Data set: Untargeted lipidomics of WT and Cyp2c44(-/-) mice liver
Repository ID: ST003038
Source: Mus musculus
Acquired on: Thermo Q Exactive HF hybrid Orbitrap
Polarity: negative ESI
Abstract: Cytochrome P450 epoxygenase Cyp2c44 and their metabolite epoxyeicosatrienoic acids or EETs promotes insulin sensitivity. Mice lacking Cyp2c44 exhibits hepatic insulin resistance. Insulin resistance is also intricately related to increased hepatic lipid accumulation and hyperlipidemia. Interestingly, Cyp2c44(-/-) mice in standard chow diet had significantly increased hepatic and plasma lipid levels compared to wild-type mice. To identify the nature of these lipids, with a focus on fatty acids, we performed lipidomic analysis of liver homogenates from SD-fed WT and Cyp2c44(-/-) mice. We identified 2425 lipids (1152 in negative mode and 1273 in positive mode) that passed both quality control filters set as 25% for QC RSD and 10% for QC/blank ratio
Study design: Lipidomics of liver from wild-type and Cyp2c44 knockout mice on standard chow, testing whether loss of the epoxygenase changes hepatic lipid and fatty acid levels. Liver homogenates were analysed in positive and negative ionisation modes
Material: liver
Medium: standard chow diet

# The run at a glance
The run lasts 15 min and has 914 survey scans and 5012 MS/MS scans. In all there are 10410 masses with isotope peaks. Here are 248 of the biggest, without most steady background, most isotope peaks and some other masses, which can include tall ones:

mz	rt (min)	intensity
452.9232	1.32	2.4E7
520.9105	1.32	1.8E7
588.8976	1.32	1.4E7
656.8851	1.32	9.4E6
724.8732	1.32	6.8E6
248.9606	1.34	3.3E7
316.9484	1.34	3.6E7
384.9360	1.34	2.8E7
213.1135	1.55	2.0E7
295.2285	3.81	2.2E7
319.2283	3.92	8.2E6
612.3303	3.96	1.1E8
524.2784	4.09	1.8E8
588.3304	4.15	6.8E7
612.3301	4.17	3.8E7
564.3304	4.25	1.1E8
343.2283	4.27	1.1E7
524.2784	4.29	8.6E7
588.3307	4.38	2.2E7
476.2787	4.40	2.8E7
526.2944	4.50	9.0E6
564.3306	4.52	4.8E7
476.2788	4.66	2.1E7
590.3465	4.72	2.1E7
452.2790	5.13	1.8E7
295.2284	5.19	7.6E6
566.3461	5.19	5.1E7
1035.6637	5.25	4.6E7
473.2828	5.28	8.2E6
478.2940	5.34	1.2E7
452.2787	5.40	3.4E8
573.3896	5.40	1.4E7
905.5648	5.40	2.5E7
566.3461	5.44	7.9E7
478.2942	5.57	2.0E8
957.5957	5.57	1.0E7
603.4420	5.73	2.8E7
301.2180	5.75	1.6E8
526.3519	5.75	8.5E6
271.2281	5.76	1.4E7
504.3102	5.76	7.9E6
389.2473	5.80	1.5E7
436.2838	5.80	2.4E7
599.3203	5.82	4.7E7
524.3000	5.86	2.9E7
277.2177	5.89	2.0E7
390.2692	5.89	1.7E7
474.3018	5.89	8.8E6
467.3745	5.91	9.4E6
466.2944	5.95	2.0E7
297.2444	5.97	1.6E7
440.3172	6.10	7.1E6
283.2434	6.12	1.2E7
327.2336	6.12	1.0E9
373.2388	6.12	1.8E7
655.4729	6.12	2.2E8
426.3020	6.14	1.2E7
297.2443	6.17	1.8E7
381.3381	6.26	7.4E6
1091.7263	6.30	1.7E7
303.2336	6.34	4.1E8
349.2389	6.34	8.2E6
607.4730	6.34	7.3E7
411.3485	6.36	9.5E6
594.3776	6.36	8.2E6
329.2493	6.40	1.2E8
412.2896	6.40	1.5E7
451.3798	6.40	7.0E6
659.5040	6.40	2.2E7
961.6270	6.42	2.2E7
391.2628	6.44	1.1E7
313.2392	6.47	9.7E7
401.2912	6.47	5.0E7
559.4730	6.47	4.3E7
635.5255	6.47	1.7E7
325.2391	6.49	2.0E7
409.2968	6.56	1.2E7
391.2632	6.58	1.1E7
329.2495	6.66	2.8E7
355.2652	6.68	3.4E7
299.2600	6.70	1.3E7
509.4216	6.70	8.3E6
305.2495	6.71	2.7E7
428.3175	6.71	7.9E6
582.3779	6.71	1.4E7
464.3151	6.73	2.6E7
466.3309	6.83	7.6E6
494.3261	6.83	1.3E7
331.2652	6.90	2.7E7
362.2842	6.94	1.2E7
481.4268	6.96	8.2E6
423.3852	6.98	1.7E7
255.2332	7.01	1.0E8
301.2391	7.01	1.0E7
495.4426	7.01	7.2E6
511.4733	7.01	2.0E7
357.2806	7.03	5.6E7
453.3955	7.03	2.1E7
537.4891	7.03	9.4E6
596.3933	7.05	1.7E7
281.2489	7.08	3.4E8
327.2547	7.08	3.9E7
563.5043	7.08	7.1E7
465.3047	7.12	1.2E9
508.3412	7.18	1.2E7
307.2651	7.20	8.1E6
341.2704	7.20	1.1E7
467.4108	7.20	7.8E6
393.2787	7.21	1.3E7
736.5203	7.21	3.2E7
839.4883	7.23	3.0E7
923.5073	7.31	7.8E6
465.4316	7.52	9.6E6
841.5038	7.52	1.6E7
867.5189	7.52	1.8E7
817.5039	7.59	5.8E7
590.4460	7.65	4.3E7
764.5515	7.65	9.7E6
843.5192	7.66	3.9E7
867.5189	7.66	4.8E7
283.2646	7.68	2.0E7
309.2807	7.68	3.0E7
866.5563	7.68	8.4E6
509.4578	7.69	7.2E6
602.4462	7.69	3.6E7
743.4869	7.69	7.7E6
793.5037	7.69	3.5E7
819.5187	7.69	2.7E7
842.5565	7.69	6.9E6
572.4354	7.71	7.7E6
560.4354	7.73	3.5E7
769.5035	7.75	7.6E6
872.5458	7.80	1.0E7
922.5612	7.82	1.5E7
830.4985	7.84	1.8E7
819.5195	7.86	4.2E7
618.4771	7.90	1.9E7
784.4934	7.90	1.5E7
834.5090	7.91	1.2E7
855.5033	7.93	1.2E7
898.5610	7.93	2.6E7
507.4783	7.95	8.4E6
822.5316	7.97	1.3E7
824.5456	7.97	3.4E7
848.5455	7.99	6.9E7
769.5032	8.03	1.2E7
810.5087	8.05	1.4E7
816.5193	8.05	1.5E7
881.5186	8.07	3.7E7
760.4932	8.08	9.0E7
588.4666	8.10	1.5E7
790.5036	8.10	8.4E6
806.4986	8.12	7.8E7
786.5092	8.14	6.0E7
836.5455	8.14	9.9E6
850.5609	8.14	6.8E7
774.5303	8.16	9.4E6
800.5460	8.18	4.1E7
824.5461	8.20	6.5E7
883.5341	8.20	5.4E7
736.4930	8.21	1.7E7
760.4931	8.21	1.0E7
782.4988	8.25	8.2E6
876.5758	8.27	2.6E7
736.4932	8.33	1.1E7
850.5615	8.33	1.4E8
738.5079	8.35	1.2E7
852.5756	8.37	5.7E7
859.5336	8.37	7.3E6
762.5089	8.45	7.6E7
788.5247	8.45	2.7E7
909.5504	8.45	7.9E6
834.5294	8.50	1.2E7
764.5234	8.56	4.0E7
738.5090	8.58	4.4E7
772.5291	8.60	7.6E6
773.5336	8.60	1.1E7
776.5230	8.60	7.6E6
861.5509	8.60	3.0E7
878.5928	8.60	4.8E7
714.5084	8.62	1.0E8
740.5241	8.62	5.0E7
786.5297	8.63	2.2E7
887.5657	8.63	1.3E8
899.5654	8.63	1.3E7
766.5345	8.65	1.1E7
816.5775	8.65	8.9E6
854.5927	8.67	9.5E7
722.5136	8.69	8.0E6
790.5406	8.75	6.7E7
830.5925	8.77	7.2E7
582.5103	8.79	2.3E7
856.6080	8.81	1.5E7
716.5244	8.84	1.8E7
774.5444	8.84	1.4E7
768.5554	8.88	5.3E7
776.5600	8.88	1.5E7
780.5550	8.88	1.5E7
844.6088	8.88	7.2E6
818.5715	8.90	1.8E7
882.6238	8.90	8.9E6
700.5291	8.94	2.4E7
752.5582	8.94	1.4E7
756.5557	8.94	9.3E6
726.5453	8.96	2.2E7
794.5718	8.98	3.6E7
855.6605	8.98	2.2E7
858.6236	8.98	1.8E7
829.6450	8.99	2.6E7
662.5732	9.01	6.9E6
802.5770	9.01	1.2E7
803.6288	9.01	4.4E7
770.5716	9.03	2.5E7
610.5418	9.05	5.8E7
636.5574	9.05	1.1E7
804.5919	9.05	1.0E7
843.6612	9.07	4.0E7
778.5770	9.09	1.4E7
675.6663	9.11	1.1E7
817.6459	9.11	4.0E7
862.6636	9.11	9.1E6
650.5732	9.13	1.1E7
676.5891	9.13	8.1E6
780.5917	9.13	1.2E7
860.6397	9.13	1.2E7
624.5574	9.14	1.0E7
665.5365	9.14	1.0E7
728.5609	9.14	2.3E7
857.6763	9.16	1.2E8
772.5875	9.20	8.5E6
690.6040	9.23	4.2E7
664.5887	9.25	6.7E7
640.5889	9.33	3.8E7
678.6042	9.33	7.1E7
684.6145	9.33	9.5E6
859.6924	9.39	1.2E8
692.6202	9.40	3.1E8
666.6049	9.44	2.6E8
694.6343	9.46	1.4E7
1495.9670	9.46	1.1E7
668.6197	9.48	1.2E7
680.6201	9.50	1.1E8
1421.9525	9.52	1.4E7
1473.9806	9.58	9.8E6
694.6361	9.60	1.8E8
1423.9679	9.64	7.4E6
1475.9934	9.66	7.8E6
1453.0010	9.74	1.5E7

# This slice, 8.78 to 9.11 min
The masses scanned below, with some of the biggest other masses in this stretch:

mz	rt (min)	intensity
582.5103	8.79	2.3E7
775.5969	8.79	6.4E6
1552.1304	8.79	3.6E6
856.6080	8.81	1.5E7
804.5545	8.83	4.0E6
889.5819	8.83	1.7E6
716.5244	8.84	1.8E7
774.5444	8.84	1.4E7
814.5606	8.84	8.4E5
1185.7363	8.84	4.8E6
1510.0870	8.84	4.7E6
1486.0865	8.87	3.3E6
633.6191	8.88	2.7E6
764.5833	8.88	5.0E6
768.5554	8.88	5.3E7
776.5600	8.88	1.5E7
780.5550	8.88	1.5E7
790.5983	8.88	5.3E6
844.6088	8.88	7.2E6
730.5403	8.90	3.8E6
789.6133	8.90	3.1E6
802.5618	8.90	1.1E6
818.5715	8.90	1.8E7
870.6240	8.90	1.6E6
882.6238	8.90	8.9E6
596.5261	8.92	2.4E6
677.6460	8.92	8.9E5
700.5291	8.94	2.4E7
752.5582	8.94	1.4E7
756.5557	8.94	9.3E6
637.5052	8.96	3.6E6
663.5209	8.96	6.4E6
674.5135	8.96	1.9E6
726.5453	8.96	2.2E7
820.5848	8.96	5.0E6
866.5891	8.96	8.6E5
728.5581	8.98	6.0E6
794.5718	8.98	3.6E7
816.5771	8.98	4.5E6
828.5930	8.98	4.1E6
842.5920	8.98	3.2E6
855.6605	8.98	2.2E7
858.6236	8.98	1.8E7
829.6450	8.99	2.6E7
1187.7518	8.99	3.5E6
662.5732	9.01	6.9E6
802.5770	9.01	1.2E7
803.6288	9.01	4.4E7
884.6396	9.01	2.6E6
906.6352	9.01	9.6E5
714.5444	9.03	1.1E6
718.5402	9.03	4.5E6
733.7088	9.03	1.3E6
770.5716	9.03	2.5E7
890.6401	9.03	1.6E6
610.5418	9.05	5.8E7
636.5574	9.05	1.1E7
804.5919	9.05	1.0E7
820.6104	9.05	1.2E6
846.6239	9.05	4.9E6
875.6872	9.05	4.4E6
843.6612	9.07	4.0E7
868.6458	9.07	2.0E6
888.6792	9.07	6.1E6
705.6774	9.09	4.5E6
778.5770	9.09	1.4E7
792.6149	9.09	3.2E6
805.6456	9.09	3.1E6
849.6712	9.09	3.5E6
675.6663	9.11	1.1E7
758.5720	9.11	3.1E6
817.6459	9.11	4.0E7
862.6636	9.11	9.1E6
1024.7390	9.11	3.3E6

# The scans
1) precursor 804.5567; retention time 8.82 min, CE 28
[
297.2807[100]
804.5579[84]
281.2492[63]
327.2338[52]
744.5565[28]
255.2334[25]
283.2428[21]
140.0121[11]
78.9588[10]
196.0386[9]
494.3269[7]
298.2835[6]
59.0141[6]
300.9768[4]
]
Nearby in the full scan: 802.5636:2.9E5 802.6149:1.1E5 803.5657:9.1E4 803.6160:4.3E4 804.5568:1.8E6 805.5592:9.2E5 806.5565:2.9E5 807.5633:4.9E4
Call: PE 19:0_22:6, C46H80NO8P, [M-H]-; phosphatidylethanolamine by its class-specific fragments.
Annotated peaks:
59.0141 C2H3O2-
78.9588 O3P-
140.0121 C2H7NO4P-
196.0386 C5H11NO5P-
255.2334 C16H31O2-
281.2492 C18H33O2-
283.2428 C21H31-
297.2807 C19H37O2-
327.2338 C22H31O2-
804.5579 C46H79NO8P- precursor

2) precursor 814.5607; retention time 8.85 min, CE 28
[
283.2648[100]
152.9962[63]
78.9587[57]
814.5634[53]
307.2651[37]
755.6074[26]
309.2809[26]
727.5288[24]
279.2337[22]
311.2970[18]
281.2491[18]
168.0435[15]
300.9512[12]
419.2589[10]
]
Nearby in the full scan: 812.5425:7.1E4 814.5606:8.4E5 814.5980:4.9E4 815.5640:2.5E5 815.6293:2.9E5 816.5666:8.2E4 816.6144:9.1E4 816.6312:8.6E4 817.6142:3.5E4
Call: Level 3: PS 38:2 | C44H82NO10P | [M-H]-.
Annotated peaks:
78.9587 O3P-
152.9962 C3H6O5P-
168.0435 C4H11NO4P-
279.2337 C18H31O2-
281.2491 C18H33O2-
283.2648 C18H35O2-
307.2651 C20H35O2-
309.2809 C20H37O2-
311.2970 C20H39O2-
727.5288 C41H76O8P- (C3H5NO2 lost)
814.5634 C44H81NO10P- precursor

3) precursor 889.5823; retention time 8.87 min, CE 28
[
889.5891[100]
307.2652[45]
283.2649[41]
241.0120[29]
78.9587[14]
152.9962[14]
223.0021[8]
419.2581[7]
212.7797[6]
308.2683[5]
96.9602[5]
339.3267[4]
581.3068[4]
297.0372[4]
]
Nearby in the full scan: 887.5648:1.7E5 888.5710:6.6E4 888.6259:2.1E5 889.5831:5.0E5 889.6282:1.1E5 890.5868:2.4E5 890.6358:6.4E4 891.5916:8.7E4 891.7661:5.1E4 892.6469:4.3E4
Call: Fragments are those of a phosphatidylinositol. Mass fits PI 18:0_20:2, C47H87O13P, as [M-H]-.
Annotated peaks:
78.9587 O3P-
152.9962 C3H6O5P-
223.0021 C6H8O7P-
241.0120 C6H10O8P-
283.2649 C18H35O2-
297.0372 C9H14O9P-
307.2652 C20H35O2-
339.3267 C22H43O2-
889.5891 C47H86O13P- precursor

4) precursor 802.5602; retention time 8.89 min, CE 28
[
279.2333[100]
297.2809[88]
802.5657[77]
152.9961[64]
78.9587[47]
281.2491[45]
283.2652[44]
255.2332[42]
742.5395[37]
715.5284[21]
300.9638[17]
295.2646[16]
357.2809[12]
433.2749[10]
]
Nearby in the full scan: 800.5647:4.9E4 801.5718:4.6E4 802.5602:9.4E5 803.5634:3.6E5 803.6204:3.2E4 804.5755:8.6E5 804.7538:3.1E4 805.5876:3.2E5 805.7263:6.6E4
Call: The ion is C43H81NO10P-. Estimated probability 0.99.
Annotated peaks:
78.9587 O3P-
152.9961 C3H6O5P-
255.2332 C16H31O2-
279.2333 C18H31O2-
281.2491 C18H33O2-
283.2652 C18H35O2-
295.2646 C19H35O2-
297.2809 C19H37O2-
357.2809 C24H37O2-
715.5284 C40H76O8P- (C3H5NO2 lost)
742.5395 C41H77NO8P- (C2H4O2 lost)
802.5657 C43H81NO10P- precursor

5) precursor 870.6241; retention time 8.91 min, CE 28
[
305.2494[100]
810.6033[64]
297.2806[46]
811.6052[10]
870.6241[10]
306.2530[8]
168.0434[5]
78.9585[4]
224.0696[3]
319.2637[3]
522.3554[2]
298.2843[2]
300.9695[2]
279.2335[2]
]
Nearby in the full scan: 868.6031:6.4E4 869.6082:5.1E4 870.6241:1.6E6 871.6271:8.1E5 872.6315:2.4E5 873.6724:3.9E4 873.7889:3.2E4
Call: phosphatidylcholine; PC 19:0_20:3; C47H88NO8P; [M+HCOO]-.
Annotated peaks:
168.0434 C4H11NO4P-
297.2806 C19H37O2-
305.2494 C20H33O2-
810.6033 C46H85NO8P- (C2H4O2 lost)
870.6241 C48H89NO10P- precursor

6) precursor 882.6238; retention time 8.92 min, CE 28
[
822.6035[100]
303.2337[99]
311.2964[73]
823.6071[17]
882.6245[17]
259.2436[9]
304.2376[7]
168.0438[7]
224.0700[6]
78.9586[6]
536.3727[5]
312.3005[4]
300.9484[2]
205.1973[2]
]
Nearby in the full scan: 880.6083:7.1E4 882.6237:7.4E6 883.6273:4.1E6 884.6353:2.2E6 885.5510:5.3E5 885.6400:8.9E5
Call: Lipid: PC 20:0_20:4 (C48H88NO8P, [M+HCOO]-).
Annotated peaks:
78.9586 O3P-
168.0438 C4H11NO4P-
224.0700 C7H15NO5P-
259.2436 C19H31-
303.2337 C20H31O2-
311.2964 C20H39O2-
536.3727 C27H55NO7P-
822.6035 C47H85NO8P- (C2H4O2 lost)
882.6245 C49H89NO10P- precursor

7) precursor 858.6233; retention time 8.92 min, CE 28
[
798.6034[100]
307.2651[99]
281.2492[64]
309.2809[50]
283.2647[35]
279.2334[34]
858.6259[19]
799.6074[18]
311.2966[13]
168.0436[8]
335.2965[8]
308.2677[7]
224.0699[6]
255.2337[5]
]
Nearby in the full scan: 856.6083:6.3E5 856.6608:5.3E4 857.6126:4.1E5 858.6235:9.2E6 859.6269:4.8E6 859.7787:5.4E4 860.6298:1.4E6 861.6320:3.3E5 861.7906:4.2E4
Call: Lipid: PC 38:2 (C46H88NO8P, [M+HCOO]-).
Annotated peaks:
168.0436 C4H11NO4P-
224.0699 C7H15NO5P-
255.2337 C16H31O2-
279.2334 C18H31O2-
281.2492 C18H33O2-
283.2647 C18H35O2-
307.2651 C20H35O2-
309.2809 C20H37O2-
311.2966 C20H39O2-
335.2965 C22H39O2-
798.6034 C45H85NO8P- (C2H4O2 lost)
858.6259 C47H89NO10P- precursor

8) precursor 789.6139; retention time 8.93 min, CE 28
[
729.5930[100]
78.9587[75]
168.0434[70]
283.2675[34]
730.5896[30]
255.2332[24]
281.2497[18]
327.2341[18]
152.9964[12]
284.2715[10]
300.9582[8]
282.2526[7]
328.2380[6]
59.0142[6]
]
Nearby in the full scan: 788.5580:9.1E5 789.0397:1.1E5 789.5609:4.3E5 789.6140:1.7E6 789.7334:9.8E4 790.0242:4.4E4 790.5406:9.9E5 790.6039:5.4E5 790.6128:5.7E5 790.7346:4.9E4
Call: [M+HCOO]- of SM 37:1;O2, C42H85N2O6P (rule-based lipid annotation).
Annotated peaks:
59.0142 C2H3O2-
78.9587 O3P-
152.9964 C3H6O5P-
168.0434 C4H11NO4P-
255.2332 C16H31O2-
281.2497 C18H33O2-
327.2341 C22H31O2-
729.5930 C41H82N2O6P- (C2H4O2 lost)

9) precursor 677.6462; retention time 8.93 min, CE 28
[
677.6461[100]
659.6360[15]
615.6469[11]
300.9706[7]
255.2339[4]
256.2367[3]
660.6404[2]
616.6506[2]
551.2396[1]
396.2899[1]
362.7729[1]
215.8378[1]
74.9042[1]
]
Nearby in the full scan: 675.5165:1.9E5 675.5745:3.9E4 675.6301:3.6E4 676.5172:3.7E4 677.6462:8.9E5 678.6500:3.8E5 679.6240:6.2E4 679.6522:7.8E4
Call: C44H85O4-; most likely C44H86O4 as [M-H]-. No structure assigned. Estimated probability 0.94.
Annotated peaks:
255.2339 C16H31O2-
615.6469 C43H83O- (CH2O3 lost)
659.6360 C44H83O3- (H2O lost)
677.6461 C44H85O4- precursor
Possible structures for C44H86O4 [M-H]- (probability):
tetratetracontanedioic acid, O=C(O)CCCCCCCCCCCCCCCCCCCCCCCCCCCCCCCCCCCCCCCCCCC(=O)O (0.18)
2,2-bis(16-methylheptadecyl)octanedioic acid, CC(C)CCCCCCCCCCCCCCCC(CCCCCCCCCCCCCCCC(C)C)(CCCCCC(=O)O)C(=O)O (0.08)
14,15-dioctyloctacosanedioic acid, CCCCCCCCC(CCCCCCCCCCCCC(=O)O)C(CCCCCCCC)CCCCCCCCCCCCC(=O)O (0.04)
something else (0.70)

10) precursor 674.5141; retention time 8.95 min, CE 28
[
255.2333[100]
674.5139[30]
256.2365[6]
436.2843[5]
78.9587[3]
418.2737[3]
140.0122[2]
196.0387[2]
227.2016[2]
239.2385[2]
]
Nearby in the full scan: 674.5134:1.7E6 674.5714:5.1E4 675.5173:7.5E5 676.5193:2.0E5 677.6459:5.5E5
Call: C37H73NO7P-; most likely C37H74NO7P as [M-H]-. No structure assigned. Estimated probability 0.95.
Annotated peaks:
255.2333 C16H31O2-
436.2843 C21H43NO6P-
674.5139 C37H73NO7P- precursor

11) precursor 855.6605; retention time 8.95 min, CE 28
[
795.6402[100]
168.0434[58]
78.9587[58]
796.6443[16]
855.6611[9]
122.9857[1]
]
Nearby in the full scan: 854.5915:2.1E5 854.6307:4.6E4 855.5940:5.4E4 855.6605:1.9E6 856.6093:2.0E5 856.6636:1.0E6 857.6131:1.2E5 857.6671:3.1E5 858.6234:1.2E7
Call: Level 3: SM 42:3;O2 | C47H91N2O6P | [M+HCOO]-.
Annotated peaks:
78.9587 O3P-
168.0434 C4H11NO4P-
795.6402 C46H88N2O6P- (C2H4O2 lost)
855.6611 C48H92N2O8P- precursor

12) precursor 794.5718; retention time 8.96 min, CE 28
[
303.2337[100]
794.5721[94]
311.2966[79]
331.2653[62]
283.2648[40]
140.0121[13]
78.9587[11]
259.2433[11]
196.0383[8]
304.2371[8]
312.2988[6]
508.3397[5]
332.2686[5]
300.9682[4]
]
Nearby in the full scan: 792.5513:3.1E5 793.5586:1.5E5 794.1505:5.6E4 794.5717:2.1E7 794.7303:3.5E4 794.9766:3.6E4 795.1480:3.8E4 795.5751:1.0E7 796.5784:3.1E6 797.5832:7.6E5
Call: Fragments are those of a phosphatidylethanolamine. Mass fits PE 40:4, C45H82NO8P, as [M-H]-.
Annotated peaks:
78.9587 O3P-
140.0121 C2H7NO4P-
196.0383 C5H11NO5P-
259.2433 C19H31-
283.2648 C18H35O2-
303.2337 C20H31O2-
311.2966 C20H39O2-
331.2653 C22H35O2-
508.3397 C25H51NO7P-
794.5721 C45H81NO8P- precursor

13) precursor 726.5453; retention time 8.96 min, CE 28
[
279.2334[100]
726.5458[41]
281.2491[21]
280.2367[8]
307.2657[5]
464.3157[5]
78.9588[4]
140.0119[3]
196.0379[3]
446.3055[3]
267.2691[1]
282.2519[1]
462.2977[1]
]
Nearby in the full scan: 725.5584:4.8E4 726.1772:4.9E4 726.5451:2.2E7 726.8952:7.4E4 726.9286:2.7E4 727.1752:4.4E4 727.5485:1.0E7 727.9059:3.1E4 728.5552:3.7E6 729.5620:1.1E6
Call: C41H77NO7P-; most likely C41H78NO7P as [M-H]-. No structure assigned. Estimated probability 0.96.
Annotated peaks:
78.9588 O3P-
279.2334 C18H31O2-
281.2491 C18H33O2-
307.2657 C20H35O2-
464.3157 C23H47NO6P-
726.5458 C41H77NO7P- precursor

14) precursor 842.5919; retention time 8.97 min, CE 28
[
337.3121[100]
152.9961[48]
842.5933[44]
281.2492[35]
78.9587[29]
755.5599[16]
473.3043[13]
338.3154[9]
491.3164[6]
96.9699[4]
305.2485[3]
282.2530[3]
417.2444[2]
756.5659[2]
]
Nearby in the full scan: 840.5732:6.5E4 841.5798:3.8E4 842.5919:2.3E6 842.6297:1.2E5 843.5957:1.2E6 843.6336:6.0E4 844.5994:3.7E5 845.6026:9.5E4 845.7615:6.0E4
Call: The fragments point to phosphatidylserine: PS 18:1_22:1, C46H86NO10P, [M-H]-.
Annotated peaks:
78.9587 O3P-
152.9961 C3H6O5P-
281.2492 C18H33O2-
337.3121 C22H41O2-
473.3043 C25H46O6P-
491.3164 C25H48O7P-
755.5599 C43H80O8P- (C3H5NO2 lost)
842.5933 C46H85NO10P- precursor

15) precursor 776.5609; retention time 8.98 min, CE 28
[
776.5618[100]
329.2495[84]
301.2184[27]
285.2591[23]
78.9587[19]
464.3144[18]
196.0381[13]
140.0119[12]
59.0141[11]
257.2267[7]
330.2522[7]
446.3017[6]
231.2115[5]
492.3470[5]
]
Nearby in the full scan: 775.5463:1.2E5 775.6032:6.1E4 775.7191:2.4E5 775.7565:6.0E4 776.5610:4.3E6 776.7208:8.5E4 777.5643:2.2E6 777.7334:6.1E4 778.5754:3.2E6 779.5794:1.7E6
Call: C45H79NO7P-; most likely C45H80NO7P as [M-H]-. No structure assigned. Estimated probability 0.96.
Annotated peaks:
59.0141 C2H3O2-
78.9587 O3P-
140.0119 C2H7NO4P-
196.0381 C5H11NO5P-
231.2115 C17H27-
285.2591 C21H33-
301.2184 C20H29O2-
329.2495 C22H33O2-
464.3144 C23H47NO6P-
492.3470 C25H51NO6P-
776.5618 C45H79NO7P- precursor

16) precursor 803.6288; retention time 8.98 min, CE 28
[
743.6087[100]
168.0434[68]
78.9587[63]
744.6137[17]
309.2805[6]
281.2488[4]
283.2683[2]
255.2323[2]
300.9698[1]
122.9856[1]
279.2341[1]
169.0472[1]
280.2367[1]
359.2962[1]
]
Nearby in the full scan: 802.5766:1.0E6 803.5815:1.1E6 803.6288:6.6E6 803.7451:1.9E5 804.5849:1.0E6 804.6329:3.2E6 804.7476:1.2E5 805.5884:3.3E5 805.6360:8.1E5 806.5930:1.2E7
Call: [M+HCOO]- of SM 38:1;O2, C43H87N2O6P (rule-based lipid annotation). Sum composition; the individual chains are not resolved.
Annotated peaks:
78.9587 O3P-
168.0434 C4H11NO4P-
309.2805 C20H37O2-
743.6087 C42H84N2O6P- (C2H4O2 lost)

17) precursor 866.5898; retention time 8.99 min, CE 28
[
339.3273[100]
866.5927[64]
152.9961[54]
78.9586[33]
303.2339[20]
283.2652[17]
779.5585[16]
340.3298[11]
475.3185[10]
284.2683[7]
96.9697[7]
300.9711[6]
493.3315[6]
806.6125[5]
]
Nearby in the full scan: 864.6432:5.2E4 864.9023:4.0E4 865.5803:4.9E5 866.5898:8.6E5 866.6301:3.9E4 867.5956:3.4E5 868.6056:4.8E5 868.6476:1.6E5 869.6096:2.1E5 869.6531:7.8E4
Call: Level 3: PS 20:4_22:0 | C48H86NO10P | [M-H]-.
Annotated peaks:
78.9586 O3P-
96.9697 H2O4P-
152.9961 C3H6O5P-
283.2652 C18H35O2-
303.2339 C20H31O2-
339.3273 C22H43O2-
475.3185 C25H48O6P-
493.3315 C25H50O7P-
779.5585 C45H80O8P- (C3H5NO2 lost)
866.5927 C48H85NO10P- precursor

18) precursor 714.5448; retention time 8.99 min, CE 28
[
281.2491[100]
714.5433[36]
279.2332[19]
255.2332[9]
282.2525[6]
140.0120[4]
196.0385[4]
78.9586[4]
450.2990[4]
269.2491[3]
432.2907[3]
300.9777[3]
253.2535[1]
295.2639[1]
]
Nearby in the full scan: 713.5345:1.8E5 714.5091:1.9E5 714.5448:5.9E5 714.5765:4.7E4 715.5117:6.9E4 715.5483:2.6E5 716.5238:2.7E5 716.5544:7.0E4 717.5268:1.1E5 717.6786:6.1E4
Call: C40H77NO7P-; most likely C40H78NO7P as [M-H]-. No structure assigned. Estimated probability 0.98.
Annotated peaks:
140.0120 C2H7NO4P-
255.2332 C16H31O2-
279.2332 C18H31O2-
281.2491 C18H33O2-
714.5433 C40H77NO7P- precursor

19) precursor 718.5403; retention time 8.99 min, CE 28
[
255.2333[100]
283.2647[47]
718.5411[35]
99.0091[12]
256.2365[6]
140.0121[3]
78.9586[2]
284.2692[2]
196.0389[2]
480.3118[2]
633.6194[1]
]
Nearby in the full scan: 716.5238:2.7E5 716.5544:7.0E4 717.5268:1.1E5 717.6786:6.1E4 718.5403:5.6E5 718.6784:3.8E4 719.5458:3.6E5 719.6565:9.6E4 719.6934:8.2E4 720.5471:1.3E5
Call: [M-H]- of PE 16:0_18:0, C39H78NO8P (rule-based lipid annotation).
Annotated peaks:
99.0091 C4H3O3-
255.2333 C16H31O2-
283.2647 C18H35O2-
718.5411 C39H77NO8P- precursor

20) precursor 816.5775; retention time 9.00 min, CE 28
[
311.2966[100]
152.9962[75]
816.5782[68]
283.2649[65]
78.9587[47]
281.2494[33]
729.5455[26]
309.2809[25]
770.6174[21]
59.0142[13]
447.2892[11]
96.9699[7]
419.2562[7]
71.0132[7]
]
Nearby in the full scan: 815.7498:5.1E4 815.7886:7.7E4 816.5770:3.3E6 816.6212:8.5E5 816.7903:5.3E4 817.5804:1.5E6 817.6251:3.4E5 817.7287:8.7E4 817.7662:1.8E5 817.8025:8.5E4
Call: phosphatidylserine; PS 38:1; C44H84NO10P; [M-H]-.
Annotated peaks:
59.0142 C2H3O2-
71.0132 C3H3O2-
78.9587 O3P-
96.9699 H2O4P-
152.9962 C3H6O5P-
281.2494 C18H33O2-
283.2649 C18H35O2-
309.2809 C20H37O2-
311.2966 C20H39O2-
419.2562 C21H40O6P-
729.5455 C41H78O8P- (C3H5NO2 lost)
816.5782 C44H83NO10P- precursor

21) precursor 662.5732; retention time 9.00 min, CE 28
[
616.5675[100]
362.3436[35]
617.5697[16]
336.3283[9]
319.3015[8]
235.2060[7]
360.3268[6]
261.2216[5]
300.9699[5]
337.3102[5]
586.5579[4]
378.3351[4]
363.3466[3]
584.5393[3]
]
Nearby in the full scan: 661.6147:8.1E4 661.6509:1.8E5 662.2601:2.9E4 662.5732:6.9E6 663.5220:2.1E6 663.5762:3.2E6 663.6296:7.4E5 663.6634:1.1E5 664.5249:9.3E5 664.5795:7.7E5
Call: The ion is C41H76NO5-. Estimated probability 1.00.
Annotated peaks:
261.2216 C18H29O-
319.3015 C22H39O-
336.3283 C22H42NO-
337.3102 C22H41O2-
360.3268 C24H42NO-
362.3436 C24H44NO-
586.5579 C39H72NO2- (C2H4O3 lost)
616.5675 C40H74NO3- (CH2O2 lost)

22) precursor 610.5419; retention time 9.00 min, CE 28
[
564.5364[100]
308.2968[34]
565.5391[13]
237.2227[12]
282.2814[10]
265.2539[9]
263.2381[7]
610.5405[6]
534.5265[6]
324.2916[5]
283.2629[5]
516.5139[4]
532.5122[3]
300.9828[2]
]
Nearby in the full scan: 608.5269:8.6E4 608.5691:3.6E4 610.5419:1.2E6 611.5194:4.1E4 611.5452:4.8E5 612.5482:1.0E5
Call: The ion is C37H72NO5-. Estimated probability 1.00.
Annotated peaks:
237.2227 C16H29O-
263.2381 C18H31O-
265.2539 C18H33O-
282.2814 C18H36NO-
308.2968 C20H38NO-
324.2916 C20H38NO2-
516.5139 C35H66NO- (C2H6O4 lost)
534.5265 C35H68NO2- (C2H4O3 lost)
564.5364 C36H70NO3- (CH2O2 lost)
610.5405 C37H72NO5- precursor

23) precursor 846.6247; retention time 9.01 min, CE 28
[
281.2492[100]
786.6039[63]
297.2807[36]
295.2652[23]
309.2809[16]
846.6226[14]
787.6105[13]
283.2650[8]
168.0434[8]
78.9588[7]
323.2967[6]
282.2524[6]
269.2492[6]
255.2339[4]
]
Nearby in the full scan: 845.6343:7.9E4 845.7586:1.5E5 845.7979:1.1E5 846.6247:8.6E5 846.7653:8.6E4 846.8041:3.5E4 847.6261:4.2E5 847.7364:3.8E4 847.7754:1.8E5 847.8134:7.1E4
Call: The fragments point to phosphatidylcholine: PC 18:1_19:0, C45H88NO8P, [M+HCOO]-.
Annotated peaks:
78.9588 O3P-
168.0434 C4H11NO4P-
255.2339 C16H31O2-
269.2492 C17H33O2-
281.2492 C18H33O2-
283.2650 C18H35O2-
295.2652 C19H35O2-
297.2807 C19H37O2-
309.2809 C20H37O2-
323.2967 C21H39O2-
786.6039 C44H85NO8P- (C2H4O2 lost)
846.6226 C46H89NO10P- precursor

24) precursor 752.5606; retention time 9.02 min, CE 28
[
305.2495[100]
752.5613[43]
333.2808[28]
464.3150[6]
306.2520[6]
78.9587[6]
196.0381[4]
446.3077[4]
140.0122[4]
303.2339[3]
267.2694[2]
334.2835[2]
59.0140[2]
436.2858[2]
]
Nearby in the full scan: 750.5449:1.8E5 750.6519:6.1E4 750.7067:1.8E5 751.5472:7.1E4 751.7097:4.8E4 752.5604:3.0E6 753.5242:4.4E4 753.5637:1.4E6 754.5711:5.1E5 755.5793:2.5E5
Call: C43H79NO7P-; most likely C43H80NO7P as [M-H]-. No structure assigned. Estimated probability 0.98.
Annotated peaks:
78.9587 O3P-
196.0381 C5H11NO5P-
305.2495 C20H33O2-
333.2808 C22H37O2-
464.3150 C23H47NO6P-
752.5613 C43H79NO7P- precursor

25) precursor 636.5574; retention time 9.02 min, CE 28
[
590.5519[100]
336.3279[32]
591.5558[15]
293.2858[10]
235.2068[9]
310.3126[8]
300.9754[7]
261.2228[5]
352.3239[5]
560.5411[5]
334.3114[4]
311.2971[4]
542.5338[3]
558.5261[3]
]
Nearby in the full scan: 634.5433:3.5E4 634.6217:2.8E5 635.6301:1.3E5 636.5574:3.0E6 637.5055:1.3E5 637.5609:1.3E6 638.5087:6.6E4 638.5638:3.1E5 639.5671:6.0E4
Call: The ion is C39H74NO5-. Estimated probability 1.00. Class: Fatty Acyls.
Annotated peaks:
235.2068 C16H27O-
261.2228 C18H29O-
293.2858 C20H37O-
310.3126 C20H40NO-
336.3279 C22H42NO-
352.3239 C22H42NO2-
560.5411 C37H70NO2- (C2H4O3 lost)
590.5519 C38H72NO3- (CH2O2 lost)

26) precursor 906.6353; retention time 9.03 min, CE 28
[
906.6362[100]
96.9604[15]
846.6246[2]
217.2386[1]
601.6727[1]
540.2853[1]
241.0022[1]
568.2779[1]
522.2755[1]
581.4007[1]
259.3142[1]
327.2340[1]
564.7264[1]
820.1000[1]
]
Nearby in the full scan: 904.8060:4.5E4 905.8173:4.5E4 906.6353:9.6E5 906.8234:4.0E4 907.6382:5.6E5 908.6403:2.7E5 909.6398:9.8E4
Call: The ion is C48H92NO12S-. Estimated probability 0.99.
Annotated peaks:
96.9604 HO4S-
241.0022 C6H9O8S-
327.2340 C22H31O2-
522.2755 C24H44NO9S-
540.2853 C24H46NO10S-
906.6362 C48H92NO12S- precursor

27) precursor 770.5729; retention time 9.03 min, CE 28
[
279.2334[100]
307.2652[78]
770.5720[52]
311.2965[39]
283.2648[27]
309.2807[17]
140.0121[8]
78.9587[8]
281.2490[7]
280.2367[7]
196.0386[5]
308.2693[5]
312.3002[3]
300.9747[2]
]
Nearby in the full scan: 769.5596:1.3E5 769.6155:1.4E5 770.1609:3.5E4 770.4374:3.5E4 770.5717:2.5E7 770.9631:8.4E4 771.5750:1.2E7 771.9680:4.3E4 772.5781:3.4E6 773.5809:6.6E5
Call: PE 38:2, C43H82NO8P, [M-H]-; phosphatidylethanolamine by its class-specific fragments.
Annotated peaks:
78.9587 O3P-
140.0121 C2H7NO4P-
196.0386 C5H11NO5P-
279.2334 C18H31O2-
281.2490 C18H33O2-
283.2648 C18H35O2-
307.2652 C20H35O2-
309.2807 C20H37O2-
311.2965 C20H39O2-
770.5720 C43H81NO8P- precursor

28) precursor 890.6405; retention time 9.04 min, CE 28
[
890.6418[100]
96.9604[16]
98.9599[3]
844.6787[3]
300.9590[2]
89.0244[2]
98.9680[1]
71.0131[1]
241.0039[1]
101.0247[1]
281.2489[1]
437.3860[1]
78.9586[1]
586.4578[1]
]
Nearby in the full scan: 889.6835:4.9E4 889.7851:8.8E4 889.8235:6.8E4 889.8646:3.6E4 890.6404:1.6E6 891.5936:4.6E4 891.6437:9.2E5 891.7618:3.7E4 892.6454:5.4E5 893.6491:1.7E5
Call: Lipid SHexCer 42:1;O2 (C48H93NO11S, [M-H]-); chains and positions are not fixed. Estimated probability 0.90.
Annotated peaks:
71.0131 C3H3O2-
89.0244 C3H5O3-
96.9604 HO4S-
101.0247 C4H5O3-
281.2489 C18H33O2-
890.6418 C48H92NO11S- precursor

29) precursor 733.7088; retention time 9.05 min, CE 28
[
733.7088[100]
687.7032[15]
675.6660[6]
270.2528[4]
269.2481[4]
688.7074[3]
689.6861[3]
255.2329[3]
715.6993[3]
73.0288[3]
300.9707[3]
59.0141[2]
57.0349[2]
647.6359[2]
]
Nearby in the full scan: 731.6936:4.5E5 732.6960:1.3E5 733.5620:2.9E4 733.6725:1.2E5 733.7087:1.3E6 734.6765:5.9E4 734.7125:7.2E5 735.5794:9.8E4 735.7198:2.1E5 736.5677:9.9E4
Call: The ion is C48H93O4-. Estimated probability 0.94.
Annotated peaks:
57.0349 C3H5O-
59.0141 C2H3O2-
73.0288 C3H5O2-
255.2329 C16H31O2-
269.2481 C17H33O2-
647.6359 C43H83O3- (C5H10O lost)
675.6660 C45H87O3- (C3H6O lost)
687.7032 C47H91O2- (CH2O2 lost)
715.6993 C48H91O3- (H2O lost)
733.7088 C48H93O4- precursor

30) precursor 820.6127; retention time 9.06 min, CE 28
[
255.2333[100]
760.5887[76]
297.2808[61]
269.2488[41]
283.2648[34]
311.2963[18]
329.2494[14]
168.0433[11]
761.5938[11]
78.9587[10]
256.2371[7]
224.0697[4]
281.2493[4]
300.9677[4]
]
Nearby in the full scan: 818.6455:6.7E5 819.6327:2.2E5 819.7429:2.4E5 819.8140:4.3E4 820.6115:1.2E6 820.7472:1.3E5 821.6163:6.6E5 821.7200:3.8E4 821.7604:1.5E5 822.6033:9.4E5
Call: Fragments are those of a phosphatidylcholine. Mass fits PC 35:0, C43H86NO8P, as [M+HCOO]-.
Annotated peaks:
78.9587 O3P-
168.0433 C4H11NO4P-
255.2333 C16H31O2-
269.2488 C17H33O2-
283.2648 C18H35O2-
297.2808 C19H37O2-
311.2963 C20H39O2-
329.2494 C22H33O2-
760.5887 C42H83NO8P- (C2H4O2 lost)

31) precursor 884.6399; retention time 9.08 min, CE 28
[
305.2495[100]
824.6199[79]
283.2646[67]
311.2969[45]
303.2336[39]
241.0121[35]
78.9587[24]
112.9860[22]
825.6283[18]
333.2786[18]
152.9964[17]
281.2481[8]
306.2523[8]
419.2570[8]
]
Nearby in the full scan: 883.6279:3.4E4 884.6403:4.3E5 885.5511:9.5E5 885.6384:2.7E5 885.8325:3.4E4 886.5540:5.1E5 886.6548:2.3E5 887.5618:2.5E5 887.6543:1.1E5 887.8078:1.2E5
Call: Lipid: PC 40:3 (C48H90NO8P, [M+HCOO]-). Only the total of carbons and double bonds is known.
Annotated peaks:
78.9587 O3P-
152.9964 C3H6O5P-
241.0121 C6H10O8P-
281.2481 C18H33O2-
283.2646 C18H35O2-
303.2336 C20H31O2-
305.2495 C20H33O2-
311.2969 C20H39O2-
419.2570 C21H40O6P-
824.6199 C47H87NO8P- (C2H4O2 lost)
825.6283 C47H88NO8P-•

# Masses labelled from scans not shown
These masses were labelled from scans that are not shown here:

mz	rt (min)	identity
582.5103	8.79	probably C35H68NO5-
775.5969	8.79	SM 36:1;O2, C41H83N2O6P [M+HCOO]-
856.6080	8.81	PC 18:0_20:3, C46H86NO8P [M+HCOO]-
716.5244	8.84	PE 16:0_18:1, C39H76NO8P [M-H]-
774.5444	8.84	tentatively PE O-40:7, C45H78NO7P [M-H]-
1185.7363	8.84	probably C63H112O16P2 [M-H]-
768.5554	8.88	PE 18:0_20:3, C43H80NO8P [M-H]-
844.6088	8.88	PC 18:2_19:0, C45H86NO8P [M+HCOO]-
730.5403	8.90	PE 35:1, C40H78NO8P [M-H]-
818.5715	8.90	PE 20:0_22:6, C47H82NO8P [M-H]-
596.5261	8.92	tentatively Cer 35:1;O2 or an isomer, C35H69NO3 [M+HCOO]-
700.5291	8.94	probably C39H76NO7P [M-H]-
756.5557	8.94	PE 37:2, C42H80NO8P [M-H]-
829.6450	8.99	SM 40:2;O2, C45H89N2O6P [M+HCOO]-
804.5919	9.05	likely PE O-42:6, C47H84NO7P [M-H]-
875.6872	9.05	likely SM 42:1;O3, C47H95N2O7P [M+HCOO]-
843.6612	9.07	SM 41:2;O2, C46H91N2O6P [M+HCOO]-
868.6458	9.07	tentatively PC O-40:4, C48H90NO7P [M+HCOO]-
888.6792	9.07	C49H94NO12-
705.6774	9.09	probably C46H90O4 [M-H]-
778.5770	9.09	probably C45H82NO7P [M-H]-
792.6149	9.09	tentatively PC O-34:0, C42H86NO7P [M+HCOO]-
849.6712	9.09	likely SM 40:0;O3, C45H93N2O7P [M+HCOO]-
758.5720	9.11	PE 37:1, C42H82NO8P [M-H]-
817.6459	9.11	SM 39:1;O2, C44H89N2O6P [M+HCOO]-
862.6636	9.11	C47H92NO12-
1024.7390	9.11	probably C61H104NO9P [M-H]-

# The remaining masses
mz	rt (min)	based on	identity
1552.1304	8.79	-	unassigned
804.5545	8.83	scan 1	PE 19:0_22:6, C46H80NO8P [M-H]-
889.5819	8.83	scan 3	PI 18:0_20:2, C47H87O13P [M-H]-
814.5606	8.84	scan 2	PS 38:2, C44H82NO10P [M-H]-
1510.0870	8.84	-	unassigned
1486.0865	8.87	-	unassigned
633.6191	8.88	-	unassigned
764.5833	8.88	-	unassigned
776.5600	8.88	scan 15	probably C45H80NO7P [M-H]-
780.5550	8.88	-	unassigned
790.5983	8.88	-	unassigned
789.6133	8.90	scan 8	SM 37:1;O2, C42H85N2O6P [M+HCOO]-
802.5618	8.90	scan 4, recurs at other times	C43H81NO10P- (perhaps background, or a peak's tail)
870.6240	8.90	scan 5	PC 19:0_20:3, C47H88NO8P [M+HCOO]-
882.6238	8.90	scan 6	PC 20:0_20:4, C48H88NO8P [M+HCOO]-
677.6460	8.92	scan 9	probably C44H86O4 [M-H]-
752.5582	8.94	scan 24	probably C43H80NO7P [M-H]-
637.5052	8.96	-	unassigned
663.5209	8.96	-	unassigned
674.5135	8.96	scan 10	probably C37H74NO7P [M-H]-
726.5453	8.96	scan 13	probably C41H78NO7P [M-H]-
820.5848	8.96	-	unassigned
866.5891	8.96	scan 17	PS 20:4_22:0, C48H86NO10P [M-H]-
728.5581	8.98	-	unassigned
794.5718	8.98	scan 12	PE 40:4, C45H82NO8P [M-H]-
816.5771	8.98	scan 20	PS 38:1, C44H84NO10P [M-H]-
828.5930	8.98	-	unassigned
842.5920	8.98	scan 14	PS 18:1_22:1, C46H86NO10P [M-H]-
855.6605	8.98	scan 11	SM 42:3;O2, C47H91N2O6P [M+HCOO]-
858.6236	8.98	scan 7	PC 38:2, C46H88NO8P [M+HCOO]-
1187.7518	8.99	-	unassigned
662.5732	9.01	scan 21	C41H76NO5-
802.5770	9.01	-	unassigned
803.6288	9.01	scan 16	SM 38:1;O2, C43H87N2O6P [M+HCOO]-
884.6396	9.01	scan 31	PC 40:3, C48H90NO8P [M+HCOO]-
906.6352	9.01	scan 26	C48H92NO12S-
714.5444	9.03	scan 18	probably C40H78NO7P [M-H]-
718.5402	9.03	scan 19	PE 16:0_18:0, C39H78NO8P [M-H]-
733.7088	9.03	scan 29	C48H93O4-
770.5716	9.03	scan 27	PE 38:2, C43H82NO8P [M-H]-
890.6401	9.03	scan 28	SHexCer 42:1;O2, C48H93NO11S [M-H]-
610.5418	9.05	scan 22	C37H72NO5-
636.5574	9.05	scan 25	C39H74NO5-
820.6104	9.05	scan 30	PC 35:0, C43H86NO8P [M+HCOO]-
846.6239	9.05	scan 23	PC 18:1_19:0, C45H88NO8P [M+HCOO]-
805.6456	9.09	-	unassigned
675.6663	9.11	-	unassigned